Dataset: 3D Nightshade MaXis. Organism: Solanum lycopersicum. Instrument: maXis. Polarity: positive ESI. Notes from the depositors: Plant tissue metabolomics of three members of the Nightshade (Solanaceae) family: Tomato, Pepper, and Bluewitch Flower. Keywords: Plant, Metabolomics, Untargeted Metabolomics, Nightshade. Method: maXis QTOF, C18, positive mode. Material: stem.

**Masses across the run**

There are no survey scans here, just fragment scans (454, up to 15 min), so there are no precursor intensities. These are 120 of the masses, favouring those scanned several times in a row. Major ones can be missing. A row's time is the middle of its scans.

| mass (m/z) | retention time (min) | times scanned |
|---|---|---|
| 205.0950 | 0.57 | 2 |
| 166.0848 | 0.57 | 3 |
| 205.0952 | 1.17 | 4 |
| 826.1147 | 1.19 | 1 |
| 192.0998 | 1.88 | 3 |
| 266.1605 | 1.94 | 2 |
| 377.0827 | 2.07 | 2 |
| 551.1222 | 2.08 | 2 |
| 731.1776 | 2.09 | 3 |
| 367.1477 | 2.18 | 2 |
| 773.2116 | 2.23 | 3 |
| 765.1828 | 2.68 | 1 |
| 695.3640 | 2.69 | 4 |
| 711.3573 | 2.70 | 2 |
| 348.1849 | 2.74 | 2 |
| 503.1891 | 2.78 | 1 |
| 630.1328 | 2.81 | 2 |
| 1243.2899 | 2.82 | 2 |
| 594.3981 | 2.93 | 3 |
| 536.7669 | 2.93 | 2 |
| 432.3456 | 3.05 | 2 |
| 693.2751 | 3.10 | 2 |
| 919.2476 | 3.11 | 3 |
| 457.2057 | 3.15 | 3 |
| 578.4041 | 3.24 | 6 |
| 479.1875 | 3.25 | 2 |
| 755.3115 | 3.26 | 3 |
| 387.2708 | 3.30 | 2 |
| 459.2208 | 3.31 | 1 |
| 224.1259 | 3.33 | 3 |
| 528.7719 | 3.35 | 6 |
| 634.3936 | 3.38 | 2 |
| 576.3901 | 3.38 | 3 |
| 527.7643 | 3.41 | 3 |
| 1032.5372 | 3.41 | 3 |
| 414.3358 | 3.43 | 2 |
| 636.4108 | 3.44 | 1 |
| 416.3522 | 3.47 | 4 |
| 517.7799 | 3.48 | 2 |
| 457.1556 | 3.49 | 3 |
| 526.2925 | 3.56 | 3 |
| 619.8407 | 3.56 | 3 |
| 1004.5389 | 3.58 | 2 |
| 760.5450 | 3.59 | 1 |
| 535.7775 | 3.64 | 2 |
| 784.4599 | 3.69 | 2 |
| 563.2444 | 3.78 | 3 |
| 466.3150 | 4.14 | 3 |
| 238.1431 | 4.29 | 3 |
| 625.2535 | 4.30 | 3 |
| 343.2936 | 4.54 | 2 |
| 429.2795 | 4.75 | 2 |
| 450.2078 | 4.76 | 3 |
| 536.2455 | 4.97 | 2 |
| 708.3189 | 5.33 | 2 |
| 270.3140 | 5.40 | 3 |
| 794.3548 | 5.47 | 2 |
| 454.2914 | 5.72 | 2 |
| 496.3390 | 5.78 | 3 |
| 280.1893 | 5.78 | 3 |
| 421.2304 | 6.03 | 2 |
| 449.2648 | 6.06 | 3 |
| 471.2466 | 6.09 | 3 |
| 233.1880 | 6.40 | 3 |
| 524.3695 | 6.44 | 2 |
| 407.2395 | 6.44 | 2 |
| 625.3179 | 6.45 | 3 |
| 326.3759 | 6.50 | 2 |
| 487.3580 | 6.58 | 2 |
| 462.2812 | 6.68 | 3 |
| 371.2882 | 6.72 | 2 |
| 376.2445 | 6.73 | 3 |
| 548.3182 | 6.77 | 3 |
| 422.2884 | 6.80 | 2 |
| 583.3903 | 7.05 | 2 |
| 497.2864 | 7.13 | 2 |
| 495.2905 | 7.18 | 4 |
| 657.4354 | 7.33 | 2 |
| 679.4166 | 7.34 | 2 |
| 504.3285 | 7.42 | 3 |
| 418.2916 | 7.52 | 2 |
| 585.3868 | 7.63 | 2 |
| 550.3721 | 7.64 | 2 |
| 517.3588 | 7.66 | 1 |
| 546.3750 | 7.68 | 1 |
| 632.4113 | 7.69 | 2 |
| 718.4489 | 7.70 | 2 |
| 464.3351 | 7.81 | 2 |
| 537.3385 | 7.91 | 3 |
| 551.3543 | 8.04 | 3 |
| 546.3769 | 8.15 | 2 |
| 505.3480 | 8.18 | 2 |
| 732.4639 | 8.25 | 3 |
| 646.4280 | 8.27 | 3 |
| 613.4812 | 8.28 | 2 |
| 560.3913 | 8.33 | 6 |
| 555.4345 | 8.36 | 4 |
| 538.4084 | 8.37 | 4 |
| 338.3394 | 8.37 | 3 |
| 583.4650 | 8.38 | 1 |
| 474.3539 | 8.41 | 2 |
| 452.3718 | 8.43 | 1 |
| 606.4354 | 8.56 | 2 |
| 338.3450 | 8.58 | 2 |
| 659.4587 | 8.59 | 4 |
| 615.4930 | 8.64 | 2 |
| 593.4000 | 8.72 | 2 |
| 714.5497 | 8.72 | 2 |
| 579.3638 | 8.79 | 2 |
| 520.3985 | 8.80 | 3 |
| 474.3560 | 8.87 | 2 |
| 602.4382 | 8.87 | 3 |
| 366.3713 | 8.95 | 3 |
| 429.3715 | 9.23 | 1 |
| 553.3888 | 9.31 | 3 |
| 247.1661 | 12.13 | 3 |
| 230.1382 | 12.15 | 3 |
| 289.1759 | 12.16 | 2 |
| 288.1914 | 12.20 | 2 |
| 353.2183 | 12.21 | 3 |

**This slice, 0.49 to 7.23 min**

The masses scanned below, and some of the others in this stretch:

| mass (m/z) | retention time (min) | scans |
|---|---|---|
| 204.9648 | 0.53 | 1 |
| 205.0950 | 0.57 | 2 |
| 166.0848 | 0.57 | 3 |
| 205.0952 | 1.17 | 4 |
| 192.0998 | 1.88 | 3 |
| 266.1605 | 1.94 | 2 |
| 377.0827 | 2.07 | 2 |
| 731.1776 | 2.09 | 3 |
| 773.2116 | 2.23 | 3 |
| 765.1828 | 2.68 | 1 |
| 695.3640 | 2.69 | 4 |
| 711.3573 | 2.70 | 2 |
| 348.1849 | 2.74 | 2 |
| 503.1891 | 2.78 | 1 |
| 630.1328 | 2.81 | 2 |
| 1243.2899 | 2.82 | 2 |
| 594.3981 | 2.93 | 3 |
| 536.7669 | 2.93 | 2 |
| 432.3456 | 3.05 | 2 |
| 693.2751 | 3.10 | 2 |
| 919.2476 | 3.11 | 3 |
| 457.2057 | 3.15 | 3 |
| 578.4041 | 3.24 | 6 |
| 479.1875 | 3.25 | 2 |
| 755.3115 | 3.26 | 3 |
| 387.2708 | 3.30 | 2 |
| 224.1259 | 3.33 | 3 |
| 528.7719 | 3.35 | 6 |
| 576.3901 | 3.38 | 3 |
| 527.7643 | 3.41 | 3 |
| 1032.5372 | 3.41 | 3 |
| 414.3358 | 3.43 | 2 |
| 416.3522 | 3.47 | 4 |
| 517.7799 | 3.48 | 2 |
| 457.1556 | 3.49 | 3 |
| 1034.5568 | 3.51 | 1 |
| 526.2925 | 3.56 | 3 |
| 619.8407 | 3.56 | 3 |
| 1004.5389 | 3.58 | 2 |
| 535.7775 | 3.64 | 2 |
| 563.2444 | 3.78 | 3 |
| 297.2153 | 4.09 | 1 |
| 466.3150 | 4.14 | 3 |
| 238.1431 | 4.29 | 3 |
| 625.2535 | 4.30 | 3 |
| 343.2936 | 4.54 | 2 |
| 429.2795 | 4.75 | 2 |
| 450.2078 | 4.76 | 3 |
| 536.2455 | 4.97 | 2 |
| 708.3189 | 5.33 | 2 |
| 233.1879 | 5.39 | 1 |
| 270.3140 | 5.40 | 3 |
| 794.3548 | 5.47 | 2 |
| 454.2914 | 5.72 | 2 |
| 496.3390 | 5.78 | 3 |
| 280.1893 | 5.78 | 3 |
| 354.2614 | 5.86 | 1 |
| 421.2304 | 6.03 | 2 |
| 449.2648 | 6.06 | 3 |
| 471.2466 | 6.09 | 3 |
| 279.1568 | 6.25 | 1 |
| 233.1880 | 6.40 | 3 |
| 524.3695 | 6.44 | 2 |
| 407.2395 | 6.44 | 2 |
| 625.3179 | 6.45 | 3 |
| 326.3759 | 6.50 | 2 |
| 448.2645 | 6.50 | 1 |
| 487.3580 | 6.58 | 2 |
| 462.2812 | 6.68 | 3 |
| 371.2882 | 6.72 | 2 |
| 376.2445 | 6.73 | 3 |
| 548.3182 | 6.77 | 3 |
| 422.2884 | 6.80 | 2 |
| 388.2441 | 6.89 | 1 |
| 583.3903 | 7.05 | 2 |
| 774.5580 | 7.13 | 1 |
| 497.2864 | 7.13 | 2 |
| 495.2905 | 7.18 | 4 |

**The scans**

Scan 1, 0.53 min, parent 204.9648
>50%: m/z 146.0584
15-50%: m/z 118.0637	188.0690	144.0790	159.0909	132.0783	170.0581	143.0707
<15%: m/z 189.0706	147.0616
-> Formula: undetermined. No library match.

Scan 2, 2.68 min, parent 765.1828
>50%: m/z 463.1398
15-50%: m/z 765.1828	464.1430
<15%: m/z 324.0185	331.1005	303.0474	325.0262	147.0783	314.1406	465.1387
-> [M+Na]+ of C32H38O20: quercetin 3-(2G-xylosylrutinoside), CC1OC(OCC2OC(Oc3c(-c4ccc(O)c(O)c4)oc4cc(O)cc(O)c4c3=O)C(OC3OCC(O)C(O)C3O)C(O)C2O)C(O)C(O)C1O, or an isomer much like it. (p = 0.97).
Assigned peaks:
147.0783 = C10H11O+
303.0474 = C15H11O7+
331.1005 = C14H19O9+
465.1387 = C15H29O16+
765.1828 = C32H38NaO20+ (precursor)
Possible structures for C32H38O20 [M+Na]+ (probability):
quercetin 3-(2G-xylosylrutinoside), CC1OC(OCC2OC(Oc3c(-c4ccc(O)c(O)c4)oc4cc(O)cc(O)c4c3=O)C(OC3OCC(O)C(O)C3O)C(O)C2O)C(O)C(O)C1O 8%
CC1OC(OCC2OC(Oc3c(-c4ccc(O)c(O)c4)oc4cc(O)cc(O)c4c3=O)C(OC3OCC(O)(CO)C3O)C(O)C2O)C(O)C(O)C1O 7%
Helicianeoide B, CC1OC(Oc2c(-c3ccc(O)c(O)c3)oc3cc(O)cc(O)c3c2=O)C(OC2OC(COC3OCC(O)C(O)C3O)C(O)C(O)C2O)C(O)C1O 4%
CC1OC(OCC2OC(Oc3c(-c4ccc(O)c(O)c4)oc4cc(O)cc(O)c4c3=O)C(O)C(OC3OCC(O)C(O)C3O)C2O)C(O)C(O)C1O 3%
not listed 78%

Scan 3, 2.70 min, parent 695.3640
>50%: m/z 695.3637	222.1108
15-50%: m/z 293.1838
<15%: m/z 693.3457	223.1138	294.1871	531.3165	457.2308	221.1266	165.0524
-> Likely formula C37H50N4O9 ([M+H]+, ion C37H51N4O9+). (p = 0.98).
Assigned peaks:
165.0524 = C9H9O3+
221.1266 = C12H17N2O2+
222.1108 = C12H16NO3+
293.1838 = C16H25N2O3+
531.3165 = C33H43N2O4+ (loss of C4H8N2O5)
695.3637 = C37H51N4O9+ (precursor)
Possible structures for C37H50N4O9 [M+H]+ (probability):
NCCCN(CCCCN(CCCNC(=O)CCc1ccc(O)c(O)c1)C(=O)CCc1ccc(O)c(O)c1)C(=O)CCc1ccc(O)c(O)c1 19%
O=C(CCc1ccc(O)c(O)c1)NCCCNCCCCN(CCCNC(=O)CCc1ccc(O)c(O)c1)C(=O)CCc1ccc(O)c(O)c1 (in silico) 19%
not listed 62%

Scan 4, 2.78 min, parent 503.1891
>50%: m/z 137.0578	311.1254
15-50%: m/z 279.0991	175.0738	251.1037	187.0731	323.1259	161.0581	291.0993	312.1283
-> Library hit: Dehydrodiconiferyl alcohol 4-O-beta-D-glucopyranoside; C26H32O11; [M+H-H2O]+; OC1C(O)C(CO)OC(Oc2ccc(C3Oc4c(OC)cc(C=CCO)cc4C3CO)cc2OC)C1O. A positional isomer or stereoisomer could give the same spectrum.
Assigned peaks:
137.0578 = C8H9O2+
161.0581 = C10H9O2+
175.0738 = C11H11O2+
187.0731 = C12H11O2+
251.1037 = C17H15O2+
279.0991 = C18H15O3+
291.0993 = C19H15O3+
311.1254 = C19H19O4+ (loss of C7H12O6)
323.1259 = C20H19O4+ (loss of C6H12O6)

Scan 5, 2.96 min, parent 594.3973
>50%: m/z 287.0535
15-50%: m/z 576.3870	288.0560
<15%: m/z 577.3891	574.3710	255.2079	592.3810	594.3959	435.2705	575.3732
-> Ion formula probably C33H56NO8+. (p = 0.85).
Assigned peaks:
255.2079 = C19H27+
287.0535 = C15H11O6+
435.2705 = C25H39O6+ (loss of C8H17NO2)
576.3870 = C33H54NO7+ (loss of H2O)
594.3959 = C33H56NO8+ (precursor)

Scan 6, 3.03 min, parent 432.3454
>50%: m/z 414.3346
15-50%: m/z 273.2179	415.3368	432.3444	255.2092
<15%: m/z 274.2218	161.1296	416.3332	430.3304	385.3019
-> Likely formula C27H45NO3 ([M+H]+, ion C27H46NO3+). (p = 0.99). Likely class: Steroids and steroid derivatives.
Assigned peaks:
255.2092 = C19H27+ (loss of C8H19NO3)
273.2179 = C19H29O+ (loss of C8H17NO2)
414.3346 = C27H44NO2+ (loss of H2O)
432.3444 = C27H46NO3+ (precursor)
Possible structures for C27H45NO3 [M+H]+ (probability):
CC1CNC2(OC3CC4C5CCC6CC(O)CCC6(C)C5CCC4(C)C3C2C)C(O)C1 9%
CC1CNC2C(C)C3C(CC4C5CCC6CC(O)CCC6(C)C5CCC43C)OC2(O)C1 4%
CC1CNC2(CC1O)OC1CC3C4CCC5CC(O)CCC5(C)C4CCC3(C)C1C2C 4%
not listed 83%

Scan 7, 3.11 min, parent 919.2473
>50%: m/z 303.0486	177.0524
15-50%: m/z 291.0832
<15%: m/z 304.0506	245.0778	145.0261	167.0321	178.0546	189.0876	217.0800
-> The ion is C42H47O23+. (p = 1.00). Likely class: Flavonoids.
Assigned peaks:
145.0261 = C9H5O2+
167.0321 = C8H7O4+
177.0524 = C10H9O3+
245.0778 = C14H13O4+
291.0832 = C15H15O6+
303.0486 = C15H11O7+

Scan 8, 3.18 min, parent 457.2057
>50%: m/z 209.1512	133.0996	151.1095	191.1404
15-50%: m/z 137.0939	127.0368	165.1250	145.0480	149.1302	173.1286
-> Likely formula C22H32O10 ([M+H]+, ion C22H33O10+). (p = 0.92).
Assigned peaks:
127.0368 = C6H7O3+
133.0996 = C10H13+
137.0939 = C9H13O+
145.0480 = C6H9O4+
149.1302 = C11H17+
151.1095 = C10H15O+
165.1250 = C11H17O+
191.1404 = C13H19O+
209.1512 = C13H21O2+
Possible structures for C22H32O10 [M+H]+ (probability):
CC1=CC(=O)CC(C)(C)C1C=CC(C)OC1OC(COC(=O)CC(=O)O)C(O)C(O)C1O (in silico) 19%
not listed 81%

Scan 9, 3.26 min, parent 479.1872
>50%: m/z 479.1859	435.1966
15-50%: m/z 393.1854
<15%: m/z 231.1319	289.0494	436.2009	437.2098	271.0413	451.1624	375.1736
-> Likely formula C22H32O10 ([M+Na]+, ion C22H32NaO10+). (p = 0.94).
Assigned peaks:
231.1319 = C13H20NaO2+
289.0494 = C9H14NaO9+ (loss of C13H18O)
375.1736 = C19H28NaO6+ (loss of C3H4O4)
393.1854 = C19H30NaO7+ (loss of C3H2O3)
435.1966 = C21H32NaO8+ (loss of CO2)
479.1859 = C22H32NaO10+ (precursor)
Possible structures for C22H32O10 [M+Na]+ (probability):
CC1=CC(=O)CC(C)(C)C1C=CC(C)OC1OC(COC(=O)CC(=O)O)C(O)C(O)C1O (in silico) 19%
not listed 81%

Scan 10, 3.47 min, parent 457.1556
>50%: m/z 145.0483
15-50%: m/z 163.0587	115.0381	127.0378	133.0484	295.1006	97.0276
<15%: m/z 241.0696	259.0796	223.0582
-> The ion is C17H29O14+. (p = 0.97).
Assigned peaks:
97.0276 = C5H5O2+
115.0381 = C5H7O3+
127.0378 = C6H7O3+
133.0484 = C5H9O4+
145.0483 = C6H9O4+
163.0587 = C6H11O5+
223.0582 = C11H11O5+
241.0696 = C11H13O6+
259.0796 = C11H15O7+ (loss of C6H14O7)
295.1006 = C11H19O9+ (loss of C6H10O5)

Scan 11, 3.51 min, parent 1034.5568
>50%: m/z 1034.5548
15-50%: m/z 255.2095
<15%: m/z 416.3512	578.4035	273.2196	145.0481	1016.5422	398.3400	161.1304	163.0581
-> C50H83NO21, [M+H]+: Tomatine or an isomer (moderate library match). CC1CCC2(NC1)OC1CC3C4CCC5CC(OC6OC(CO)C(OC7OC(CO)C(O)C(OC8OCC(O)C(O)C8O)C7OC7OC(CO)C(O)C(O)C7O)C(O)C6O)CCC5(C)C4CCC3(C)C1C2C.
Assigned peaks:
145.0481 = C6H9O4+
161.1304 = C12H17+
163.0581 = C6H11O5+
255.2095 = C19H27+
273.2196 = C19H29O+
398.3400 = C27H44NO+
1034.5548 = C50H84NO21+ (precursor)

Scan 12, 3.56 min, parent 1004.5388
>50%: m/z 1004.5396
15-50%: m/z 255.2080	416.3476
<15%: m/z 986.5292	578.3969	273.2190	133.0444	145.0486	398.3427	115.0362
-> Likely formula C49H81NO20 ([M+H]+, ion C49H82NO20+). (p = 0.91). Likely class: Steroids and steroid derivatives.
Assigned peaks:
145.0486 = C6H9O4+
255.2080 = C19H27+
273.2190 = C19H29O+
416.3476 = C27H46NO2+
1004.5396 = C49H82NO20+ (precursor)
Possible structures for C49H81NO20 [M+H]+ (probability):
CC1CCC2(NC1)OC1CC3C4CCC5CC(OC6OC(CO)C(OC7OC(CO)C(O)C(OC8OCC(O)C(O)C8O)C7OC7OCC(O)C(O)C7O)C(O)C6O)CCC5(C)C4CCC3(C)C1C2C (in silico) 12%
not listed 88%

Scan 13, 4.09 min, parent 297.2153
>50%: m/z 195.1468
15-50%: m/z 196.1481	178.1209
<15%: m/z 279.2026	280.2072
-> Likely formula C16H28N2O3 ([M+H]+, ion C16H29N2O3+). (p = 0.79).
Assigned peaks:
178.1209 = C11H16NO+ (loss of C5H13NO2)
195.1468 = C11H19N2O+ (loss of C5H10O2)
279.2026 = C16H27N2O2+ (loss of H2O)

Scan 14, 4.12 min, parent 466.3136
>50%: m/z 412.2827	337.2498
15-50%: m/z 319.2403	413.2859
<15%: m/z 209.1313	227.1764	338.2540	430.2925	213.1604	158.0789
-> [M+H]+ of C26H43NO6. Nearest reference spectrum glycocholic acid, CC(CCC(=O)NCC(=O)O)C1CCC2C3C(O)CC4CC(O)CCC4(C)C3CC(O)C12C; the fit is partial, so an isomer is as likely.
Assigned peaks:
158.0789 = C7H12NO3+
209.1313 = C16H17+
213.1604 = C16H21+
227.1764 = C17H23+
319.2403 = C24H31+
337.2498 = C24H33O+
412.2827 = C26H38NO3+ (loss of 3 H2O)
430.2925 = C26H40NO4+ (loss of 2 H2O)

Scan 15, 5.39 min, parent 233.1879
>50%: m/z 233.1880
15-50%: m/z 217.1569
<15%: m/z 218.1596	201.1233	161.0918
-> Likely formula C16H24O ([M+H]+, ion C16H25O+). (p = 0.74).
Assigned peaks:
217.1569 = C15H21O+ (loss of CH4)
233.1880 = C16H25O+ (precursor)

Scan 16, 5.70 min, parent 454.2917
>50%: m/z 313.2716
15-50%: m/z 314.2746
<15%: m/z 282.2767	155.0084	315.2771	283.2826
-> Level 3: LPE 16:0 | C21H44NO7P | [M+H]+.
Assigned peaks:
155.0084 = C3H8O5P+
282.2767 = C18H36NO+ (loss of C3H9O6P)
313.2716 = C19H37O3+ (loss of C2H8NO4P)

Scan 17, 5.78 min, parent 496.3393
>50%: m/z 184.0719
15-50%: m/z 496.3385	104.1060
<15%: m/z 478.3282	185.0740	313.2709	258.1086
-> Lipid: LPC 16:0 (C24H50NO7P, [M+H]+).
Assigned peaks:
104.1060 = C5H14NO+
184.0719 = C5H15NO4P+
313.2709 = C19H37O3+ (loss of C5H14NO4P)
496.3385 = C24H51NO7P+ (precursor)

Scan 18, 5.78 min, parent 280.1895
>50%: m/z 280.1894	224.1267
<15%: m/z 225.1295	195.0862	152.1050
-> Likely formula C16H25NO3 ([M+H]+, ion C16H26NO3+). (p = 0.97).
Assigned peaks:
152.1050 = C9H14NO+ (loss of C7H12O2)
224.1267 = C12H18NO3+ (loss of C4H8)
280.1894 = C16H26NO3+ (precursor)

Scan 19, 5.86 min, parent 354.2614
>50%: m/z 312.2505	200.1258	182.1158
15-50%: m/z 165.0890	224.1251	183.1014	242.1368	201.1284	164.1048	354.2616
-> The ion is C20H36NO4+. (p = 1.00).
Assigned peaks:
164.1048 = C10H14NO+ (loss of C10H22O3)
165.0890 = C10H13O2+ (loss of C10H23NO2)
182.1158 = C10H16NO2+ (loss of C10H20O2)
183.1014 = C13H13N+•
200.1258 = C10H18NO3+ (loss of C10H18O)
224.1251 = C12H18NO3+ (loss of C8H18O)
242.1368 = C12H20NO4+ (loss of C8H16)
312.2505 = C18H34NO3+ (loss of C2H2O)
354.2616 = C20H36NO4+ (precursor)

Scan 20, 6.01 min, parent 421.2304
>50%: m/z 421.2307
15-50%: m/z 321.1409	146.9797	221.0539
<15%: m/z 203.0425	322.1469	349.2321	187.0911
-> Likely formula C18H39O7P ([M+Na]+, ion C18H39NaO7P+). (p = 0.99). Likely class: Organic phosphoric acids and derivatives.
Assigned peaks:
146.9797 = C2H5NaO4P+
187.0911 = C7H16NaO4+
203.0425 = C6H13NaO4P+
321.1409 = C12H27NaO6P+ (loss of C6H12O)
421.2307 = C18H39NaO7P+ (precursor)
Possible structures for C18H39O7P [M+Na]+ (probability):
Tri(butoxyethyl)phosphate, CCCCOCCOP(=O)(OCCOCCCC)OCCOCCCC 17%
not listed 83%

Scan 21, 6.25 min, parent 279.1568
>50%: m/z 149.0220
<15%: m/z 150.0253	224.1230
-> Ion formula probably C16H23O4+. (p = 0.54).
Assigned peaks:
149.0220 = C8H5O3+ (loss of C8H18O)
Possible structures for C16H22O4 [M+H]+ (probability):
Diisobutyl phthalate, CC(C)COC(=O)c1ccccc1C(=O)OCC(C)C 27%
not listed 73%

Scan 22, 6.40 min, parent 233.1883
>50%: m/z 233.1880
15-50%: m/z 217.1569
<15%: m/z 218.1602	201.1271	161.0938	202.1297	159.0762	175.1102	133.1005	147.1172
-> The ion is C16H25O+. This scan alone may not settle the call. (p = 0.96).
Assigned peaks:
161.0938 = C11H13O+ (loss of C5H12)
217.1569 = C15H21O+ (loss of CH4)
233.1880 = C16H25O+ (precursor)

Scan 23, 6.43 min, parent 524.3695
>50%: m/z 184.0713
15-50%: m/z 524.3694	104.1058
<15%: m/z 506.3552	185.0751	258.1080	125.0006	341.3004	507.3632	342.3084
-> Lipid: LPC 18:0 (C26H54NO7P, [M+H]+). The spectrum gives chain length, not branching or attachment site.
Assigned peaks:
104.1058 = C5H14NO+
184.0713 = C5H15NO4P+
258.1080 = C8H21NO6P+
506.3552 = C26H53NO6P+ (loss of H2O)
524.3694 = C26H55NO7P+ (precursor)

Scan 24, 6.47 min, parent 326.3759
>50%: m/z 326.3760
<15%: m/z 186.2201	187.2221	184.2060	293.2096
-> The ion is C22H48N+. This scan alone may not settle the call. (p = 0.95).
Assigned peaks:
186.2201 = C12H28N+ (loss of C10H20)
326.3760 = C22H48N+ (precursor)

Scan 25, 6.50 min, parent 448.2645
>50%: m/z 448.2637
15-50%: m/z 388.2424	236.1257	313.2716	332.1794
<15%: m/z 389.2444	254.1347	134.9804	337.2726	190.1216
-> The ion is C23H39NNaO6+. This ion alone may not settle the call. (p = 0.94).
Assigned peaks:
190.1216 = C12H16NO+
236.1257 = C13H18NO3+
313.2716 = C19H37O3+ (loss of C4H2NNaO3)
332.1794 = C17H27NNaO4+ (loss of C6H12O2)
337.2726 = C21H37O3+ (loss of C2H2NNaO3)
388.2424 = C21H35NNaO4+ (loss of C2H4O2)
448.2637 = C23H39NNaO6+ (precursor)

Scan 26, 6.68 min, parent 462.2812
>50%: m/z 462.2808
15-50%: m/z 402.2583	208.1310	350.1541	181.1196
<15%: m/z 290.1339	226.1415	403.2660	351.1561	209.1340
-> Ion formula probably C24H41NNaO6+. (p = 0.62).
Assigned peaks:
181.1196 = C11H17O2+
208.1310 = C12H18NO2+
226.1415 = C12H20NO3+
290.1339 = C14H21NNaO4+ (loss of C10H20O2)
350.1541 = C16H25NNaO6+ (loss of C8H16)
402.2583 = C22H37NNaO4+ (loss of C2H4O2)
462.2808 = C24H41NNaO6+ (precursor)

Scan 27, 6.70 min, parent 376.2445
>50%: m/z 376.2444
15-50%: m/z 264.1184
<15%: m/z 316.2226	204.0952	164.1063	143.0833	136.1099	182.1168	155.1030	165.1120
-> Likely formula C20H35NO4 ([M+Na]+, ion C20H35NNaO4+). (p = 0.72).
Assigned peaks:
136.1099 = C9H14N+
143.0833 = C11H11+
155.1030 = C7H16NaO2+
164.1063 = C10H14NO+
182.1168 = C10H16NO2+ (loss of C10H19NaO2)
264.1184 = C12H19NNaO4+ (loss of C8H16)
316.2226 = C18H31NNaO2+ (loss of C2H4O2)
376.2444 = C20H35NNaO4+ (precursor)

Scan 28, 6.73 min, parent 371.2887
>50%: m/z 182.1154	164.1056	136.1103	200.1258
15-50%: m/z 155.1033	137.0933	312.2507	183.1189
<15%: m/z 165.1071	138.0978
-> Appears at about the same time as scan 27, and together they fit one molecule, C20H35NO4, as [M+Na]+ there and [M+NH4]+ here. That would make the ion C20H39N2O4+.
Assigned peaks:
136.1103 = C9H14N+
164.1056 = C10H14NO+
182.1154 = C10H16NO2+ (loss of C10H23NO2)
200.1258 = C10H18NO3+ (loss of C10H21NO)
312.2507 = C18H34NO3+ (loss of C2H5NO)

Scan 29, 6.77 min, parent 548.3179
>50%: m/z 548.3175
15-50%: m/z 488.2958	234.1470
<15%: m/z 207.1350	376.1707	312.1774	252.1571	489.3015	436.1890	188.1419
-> Likely formula C28H47NO8 ([M+Na]+, ion C28H47NNaO8+). (p = 0.95). Likely class: Carboxylic acids and derivatives.
Assigned peaks:
188.1419 = C13H18N+
207.1350 = C13H19O2+
234.1470 = C14H20NO2+
252.1571 = C14H22NO3+
312.1774 = C16H26NO5+
376.1707 = C18H27NNaO6+ (loss of C10H20O2)
436.1890 = C20H31NNaO8+ (loss of C8H16)
548.3175 = C28H47NNaO8+ (precursor)

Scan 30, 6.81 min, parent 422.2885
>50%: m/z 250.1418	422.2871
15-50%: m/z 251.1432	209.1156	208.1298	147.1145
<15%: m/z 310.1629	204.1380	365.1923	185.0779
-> Tentative formulas, best first: C24H40NO5+, score 0.70. Assuming C24H40NO5+: fragment formulas: 310.1629 C16H24NO5+, 250.1418 C14H20NO3+, 209.1156 C12H17O3+, 208.1298 C12H18NO2+, 185.0779 C9H13O4+, 147.1145 C11H15+. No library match.

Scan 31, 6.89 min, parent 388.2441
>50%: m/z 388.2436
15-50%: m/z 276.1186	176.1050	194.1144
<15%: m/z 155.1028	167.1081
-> Ion formula probably C21H35NNaO4+. (p = 0.51).
Assigned peaks:
155.1028 = C7H16NaO2+
176.1050 = C11H14NO+
276.1186 = C13H19NNaO4+ (loss of C8H16)
388.2436 = C21H35NNaO4+ (precursor)

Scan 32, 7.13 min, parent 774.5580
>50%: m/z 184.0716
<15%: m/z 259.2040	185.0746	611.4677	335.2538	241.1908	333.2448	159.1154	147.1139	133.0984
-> A weak lead: PC 34:2;O, C42H80NO9P, [M+H]+. (p = 0.56).
Assigned peaks:
159.1154 = C12H15+
184.0716 = C5H15NO4P+
259.2040 = C18H27O+
335.2538 = C21H35O3+

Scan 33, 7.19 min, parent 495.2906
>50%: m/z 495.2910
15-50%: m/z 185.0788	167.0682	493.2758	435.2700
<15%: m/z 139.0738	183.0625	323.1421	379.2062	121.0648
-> Ion formula probably C25H44NaO8+. This scan alone may not settle the call. (p = 0.72).
Assigned peaks:
139.0738 = C8H11O2+
167.0682 = C9H11O3+
183.0625 = C9H11O4+
185.0788 = C9H13O4+
323.1421 = C15H24NaO6+ (loss of C10H20O2)
379.2062 = C19H32NaO6+ (loss of C6H12O2)
495.2910 = C25H44NaO8+ (precursor)

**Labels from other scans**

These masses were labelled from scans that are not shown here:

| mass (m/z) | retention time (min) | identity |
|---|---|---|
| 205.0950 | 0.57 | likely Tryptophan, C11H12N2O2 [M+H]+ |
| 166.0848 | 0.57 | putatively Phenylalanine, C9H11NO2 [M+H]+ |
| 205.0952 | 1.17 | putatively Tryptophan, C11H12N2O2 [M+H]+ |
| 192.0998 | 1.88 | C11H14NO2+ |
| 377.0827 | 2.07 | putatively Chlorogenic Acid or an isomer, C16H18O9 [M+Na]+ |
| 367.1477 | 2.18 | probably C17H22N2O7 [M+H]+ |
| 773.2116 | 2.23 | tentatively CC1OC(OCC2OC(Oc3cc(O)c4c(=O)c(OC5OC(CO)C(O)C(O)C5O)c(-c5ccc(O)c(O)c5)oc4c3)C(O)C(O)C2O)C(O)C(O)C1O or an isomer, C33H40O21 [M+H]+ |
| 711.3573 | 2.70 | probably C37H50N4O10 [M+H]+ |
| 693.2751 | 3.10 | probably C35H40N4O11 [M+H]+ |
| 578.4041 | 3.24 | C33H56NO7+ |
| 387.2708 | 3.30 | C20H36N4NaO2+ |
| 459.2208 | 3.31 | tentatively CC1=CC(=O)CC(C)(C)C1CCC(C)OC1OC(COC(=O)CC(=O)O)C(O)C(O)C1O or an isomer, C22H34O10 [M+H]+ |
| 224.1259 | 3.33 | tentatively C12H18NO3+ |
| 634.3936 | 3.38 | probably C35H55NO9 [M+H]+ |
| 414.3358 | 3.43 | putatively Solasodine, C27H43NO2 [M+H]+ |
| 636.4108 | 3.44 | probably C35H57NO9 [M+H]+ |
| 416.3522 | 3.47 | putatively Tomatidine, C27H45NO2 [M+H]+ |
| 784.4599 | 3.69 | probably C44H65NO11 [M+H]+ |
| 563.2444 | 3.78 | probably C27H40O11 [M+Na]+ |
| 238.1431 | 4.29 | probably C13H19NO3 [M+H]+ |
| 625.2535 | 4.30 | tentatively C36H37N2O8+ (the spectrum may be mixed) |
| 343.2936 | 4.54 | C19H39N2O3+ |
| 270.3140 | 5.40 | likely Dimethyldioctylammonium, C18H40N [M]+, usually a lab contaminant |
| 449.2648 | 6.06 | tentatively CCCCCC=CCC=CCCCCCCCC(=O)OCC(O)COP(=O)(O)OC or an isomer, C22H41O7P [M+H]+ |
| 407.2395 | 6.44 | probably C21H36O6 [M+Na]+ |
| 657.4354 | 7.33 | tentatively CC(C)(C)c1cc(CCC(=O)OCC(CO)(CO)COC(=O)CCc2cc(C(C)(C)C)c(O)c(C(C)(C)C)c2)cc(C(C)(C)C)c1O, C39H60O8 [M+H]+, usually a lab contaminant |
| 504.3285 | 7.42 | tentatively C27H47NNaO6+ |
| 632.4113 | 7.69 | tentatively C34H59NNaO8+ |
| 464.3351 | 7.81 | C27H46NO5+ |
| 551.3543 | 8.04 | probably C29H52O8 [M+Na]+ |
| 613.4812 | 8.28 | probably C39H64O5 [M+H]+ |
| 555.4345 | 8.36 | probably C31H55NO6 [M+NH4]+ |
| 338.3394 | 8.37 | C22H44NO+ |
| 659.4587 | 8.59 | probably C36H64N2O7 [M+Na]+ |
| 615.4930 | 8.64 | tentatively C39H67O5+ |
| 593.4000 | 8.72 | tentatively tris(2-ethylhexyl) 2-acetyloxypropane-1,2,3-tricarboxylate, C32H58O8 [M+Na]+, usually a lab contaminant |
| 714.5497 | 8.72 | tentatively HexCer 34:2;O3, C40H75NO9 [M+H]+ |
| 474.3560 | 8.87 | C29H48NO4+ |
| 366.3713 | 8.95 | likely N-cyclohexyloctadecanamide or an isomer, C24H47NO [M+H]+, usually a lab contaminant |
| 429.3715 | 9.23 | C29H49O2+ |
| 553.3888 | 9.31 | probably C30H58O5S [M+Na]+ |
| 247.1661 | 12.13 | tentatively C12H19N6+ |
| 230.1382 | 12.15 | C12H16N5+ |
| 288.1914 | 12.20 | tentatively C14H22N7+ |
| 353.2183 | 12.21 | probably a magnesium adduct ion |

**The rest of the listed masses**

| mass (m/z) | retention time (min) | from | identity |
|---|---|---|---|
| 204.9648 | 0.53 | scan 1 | not assigned |
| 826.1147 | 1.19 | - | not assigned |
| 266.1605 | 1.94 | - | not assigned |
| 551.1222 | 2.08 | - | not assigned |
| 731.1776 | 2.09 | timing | probably [2M+Na]+ of the molecule that gives 377.0827 (putatively Chlorogenic Acid or an isomer) |
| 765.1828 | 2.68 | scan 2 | quercetin 3-(2G-xylosylrutinoside) or an isomer, C32H38O20 [M+Na]+ |
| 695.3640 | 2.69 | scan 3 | probably C37H50N4O9 [M+H]+ |
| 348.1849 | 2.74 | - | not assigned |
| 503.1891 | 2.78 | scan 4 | putatively Dehydrodiconiferyl alcohol 4-O-beta-D-glucopyranoside or an isomer, C26H32O11 [M+H-H2O]+ |
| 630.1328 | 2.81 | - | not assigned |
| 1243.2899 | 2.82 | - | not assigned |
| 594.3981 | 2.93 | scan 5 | tentatively C33H56NO8+ |
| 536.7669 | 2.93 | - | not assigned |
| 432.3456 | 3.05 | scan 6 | probably C27H45NO3 [M+H]+ |
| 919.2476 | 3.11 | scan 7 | C42H47O23+ |
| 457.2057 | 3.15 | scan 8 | probably C22H32O10 [M+H]+ |
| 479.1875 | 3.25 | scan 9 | probably C22H32O10 [M+Na]+ |
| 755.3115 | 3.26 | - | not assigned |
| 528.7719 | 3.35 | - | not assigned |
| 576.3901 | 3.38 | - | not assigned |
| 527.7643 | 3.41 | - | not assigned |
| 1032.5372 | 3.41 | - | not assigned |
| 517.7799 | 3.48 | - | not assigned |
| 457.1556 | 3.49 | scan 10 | C17H29O14+ |
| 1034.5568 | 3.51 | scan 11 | tentatively Tomatine or an isomer, C50H83NO21 [M+H]+ |
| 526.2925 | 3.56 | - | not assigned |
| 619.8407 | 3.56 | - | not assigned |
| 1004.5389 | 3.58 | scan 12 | probably C49H81NO20 [M+H]+ |
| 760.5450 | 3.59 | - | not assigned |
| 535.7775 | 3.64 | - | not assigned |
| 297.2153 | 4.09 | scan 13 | probably C16H28N2O3 [M+H]+ |
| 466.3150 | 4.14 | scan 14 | tentatively glycocholic acid or an isomer, C26H43NO6 [M+H]+ |
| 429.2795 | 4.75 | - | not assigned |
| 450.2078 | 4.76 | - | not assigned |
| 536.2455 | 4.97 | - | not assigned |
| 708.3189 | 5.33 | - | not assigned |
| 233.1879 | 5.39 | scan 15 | probably C16H24O [M+H]+ |
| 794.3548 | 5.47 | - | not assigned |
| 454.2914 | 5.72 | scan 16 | LPE 16:0, C21H44NO7P [M+H]+ |
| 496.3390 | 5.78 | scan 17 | LPC 16:0, C24H50NO7P [M+H]+ |
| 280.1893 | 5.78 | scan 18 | probably C16H25NO3 [M+H]+ |
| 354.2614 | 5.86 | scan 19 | C20H36NO4+ |
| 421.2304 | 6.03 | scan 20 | probably C18H39O7P [M+Na]+ |
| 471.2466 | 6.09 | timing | probably [M+Na]+ of the molecule that gives 449.2648 (tentatively CCCCCC=CCC=CCCCCCCCC(=O)OCC(O)COP(=O)(O)OC or an isomer) |
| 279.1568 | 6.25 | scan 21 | tentatively C16H23O4+ |
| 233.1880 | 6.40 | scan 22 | probably C16H25O+ |
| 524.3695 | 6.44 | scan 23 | LPC 18:0, C26H54NO7P [M+H]+ |
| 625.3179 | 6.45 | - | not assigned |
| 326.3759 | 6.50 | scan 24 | probably C22H48N+ |
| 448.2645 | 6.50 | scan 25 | probably C23H39NNaO6+ |
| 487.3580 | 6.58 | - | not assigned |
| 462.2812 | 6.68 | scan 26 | tentatively C24H41NNaO6+ |
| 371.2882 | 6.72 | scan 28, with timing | probably [M+NH4]+ of the molecule that gives 376.2445 (C20H35NO4) |
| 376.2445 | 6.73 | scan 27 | probably C20H35NO4 [M+Na]+ |
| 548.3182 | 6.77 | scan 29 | probably C28H47NO8 [M+Na]+ |
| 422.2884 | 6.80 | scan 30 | not assigned |
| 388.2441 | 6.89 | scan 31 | tentatively C21H35NNaO4+ |
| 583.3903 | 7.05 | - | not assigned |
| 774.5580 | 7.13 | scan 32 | tentatively PC 34:2;O, C42H80NO9P [M+H]+ |
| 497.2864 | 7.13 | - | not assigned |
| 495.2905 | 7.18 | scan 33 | tentatively C25H44NaO8+ |
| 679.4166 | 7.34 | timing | probably [M+Na]+ of the molecule that gives 657.4354 (C39H60O8), usually a lab contaminant |
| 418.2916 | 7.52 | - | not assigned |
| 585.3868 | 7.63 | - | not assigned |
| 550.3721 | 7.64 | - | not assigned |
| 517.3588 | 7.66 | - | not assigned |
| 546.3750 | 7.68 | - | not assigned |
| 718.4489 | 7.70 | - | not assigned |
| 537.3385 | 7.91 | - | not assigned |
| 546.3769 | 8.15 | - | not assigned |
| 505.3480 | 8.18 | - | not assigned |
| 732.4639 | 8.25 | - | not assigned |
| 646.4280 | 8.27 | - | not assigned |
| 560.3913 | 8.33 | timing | probably [M+Na]+ of the molecule that gives 555.4345 (C31H55NO6) |
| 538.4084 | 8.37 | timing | probably [M+H]+ of the molecule that gives 555.4345 (C31H55NO6) |
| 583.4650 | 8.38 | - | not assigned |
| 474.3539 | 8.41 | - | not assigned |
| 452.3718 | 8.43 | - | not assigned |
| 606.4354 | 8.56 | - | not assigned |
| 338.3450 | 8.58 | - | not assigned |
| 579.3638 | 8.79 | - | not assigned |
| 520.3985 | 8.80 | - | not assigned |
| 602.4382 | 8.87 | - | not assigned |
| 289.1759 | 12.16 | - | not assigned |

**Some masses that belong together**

- At 2.07 min, 2 masses probably come from one molecule, putatively Chlorogenic Acid or an isomer (C16H18O9): 377.0827 [M+Na]+ and 731.1776 [2M+Na]+.
- At 6.06 min, 2 masses probably come from one molecule, tentatively CCCCCC=CCC=CCCCCCCCC(=O)OCC(O)COP(=O)(O)OC or an isomer (C22H41O7P): 449.2648 [M+H]+ and 471.2466 [M+Na]+.
- At 6.73 min, 2 masses probably come from one molecule, C20H35NO4: 376.2445 [M+Na]+ and 371.2882 [M+NH4]+.
- At 7.33 min, 2 masses probably come from one molecule, tentatively CC(C)(C)c1cc(CCC(=O)OCC(CO)(CO)COC(=O)CCc2cc(C(C)(C)C)c(O)c(C(C)(C)C)c2)cc(C(C)(C)C)c1O (C39H60O8), usually a lab contaminant: 657.4354 [M+H]+ and 679.4166 [M+Na]+.
- At 8.36 min, 3 masses probably come from one molecule, C31H55NO6: 555.4345 [M+NH4]+, 538.4084 [M+H]+ and 560.3913 [M+Na]+.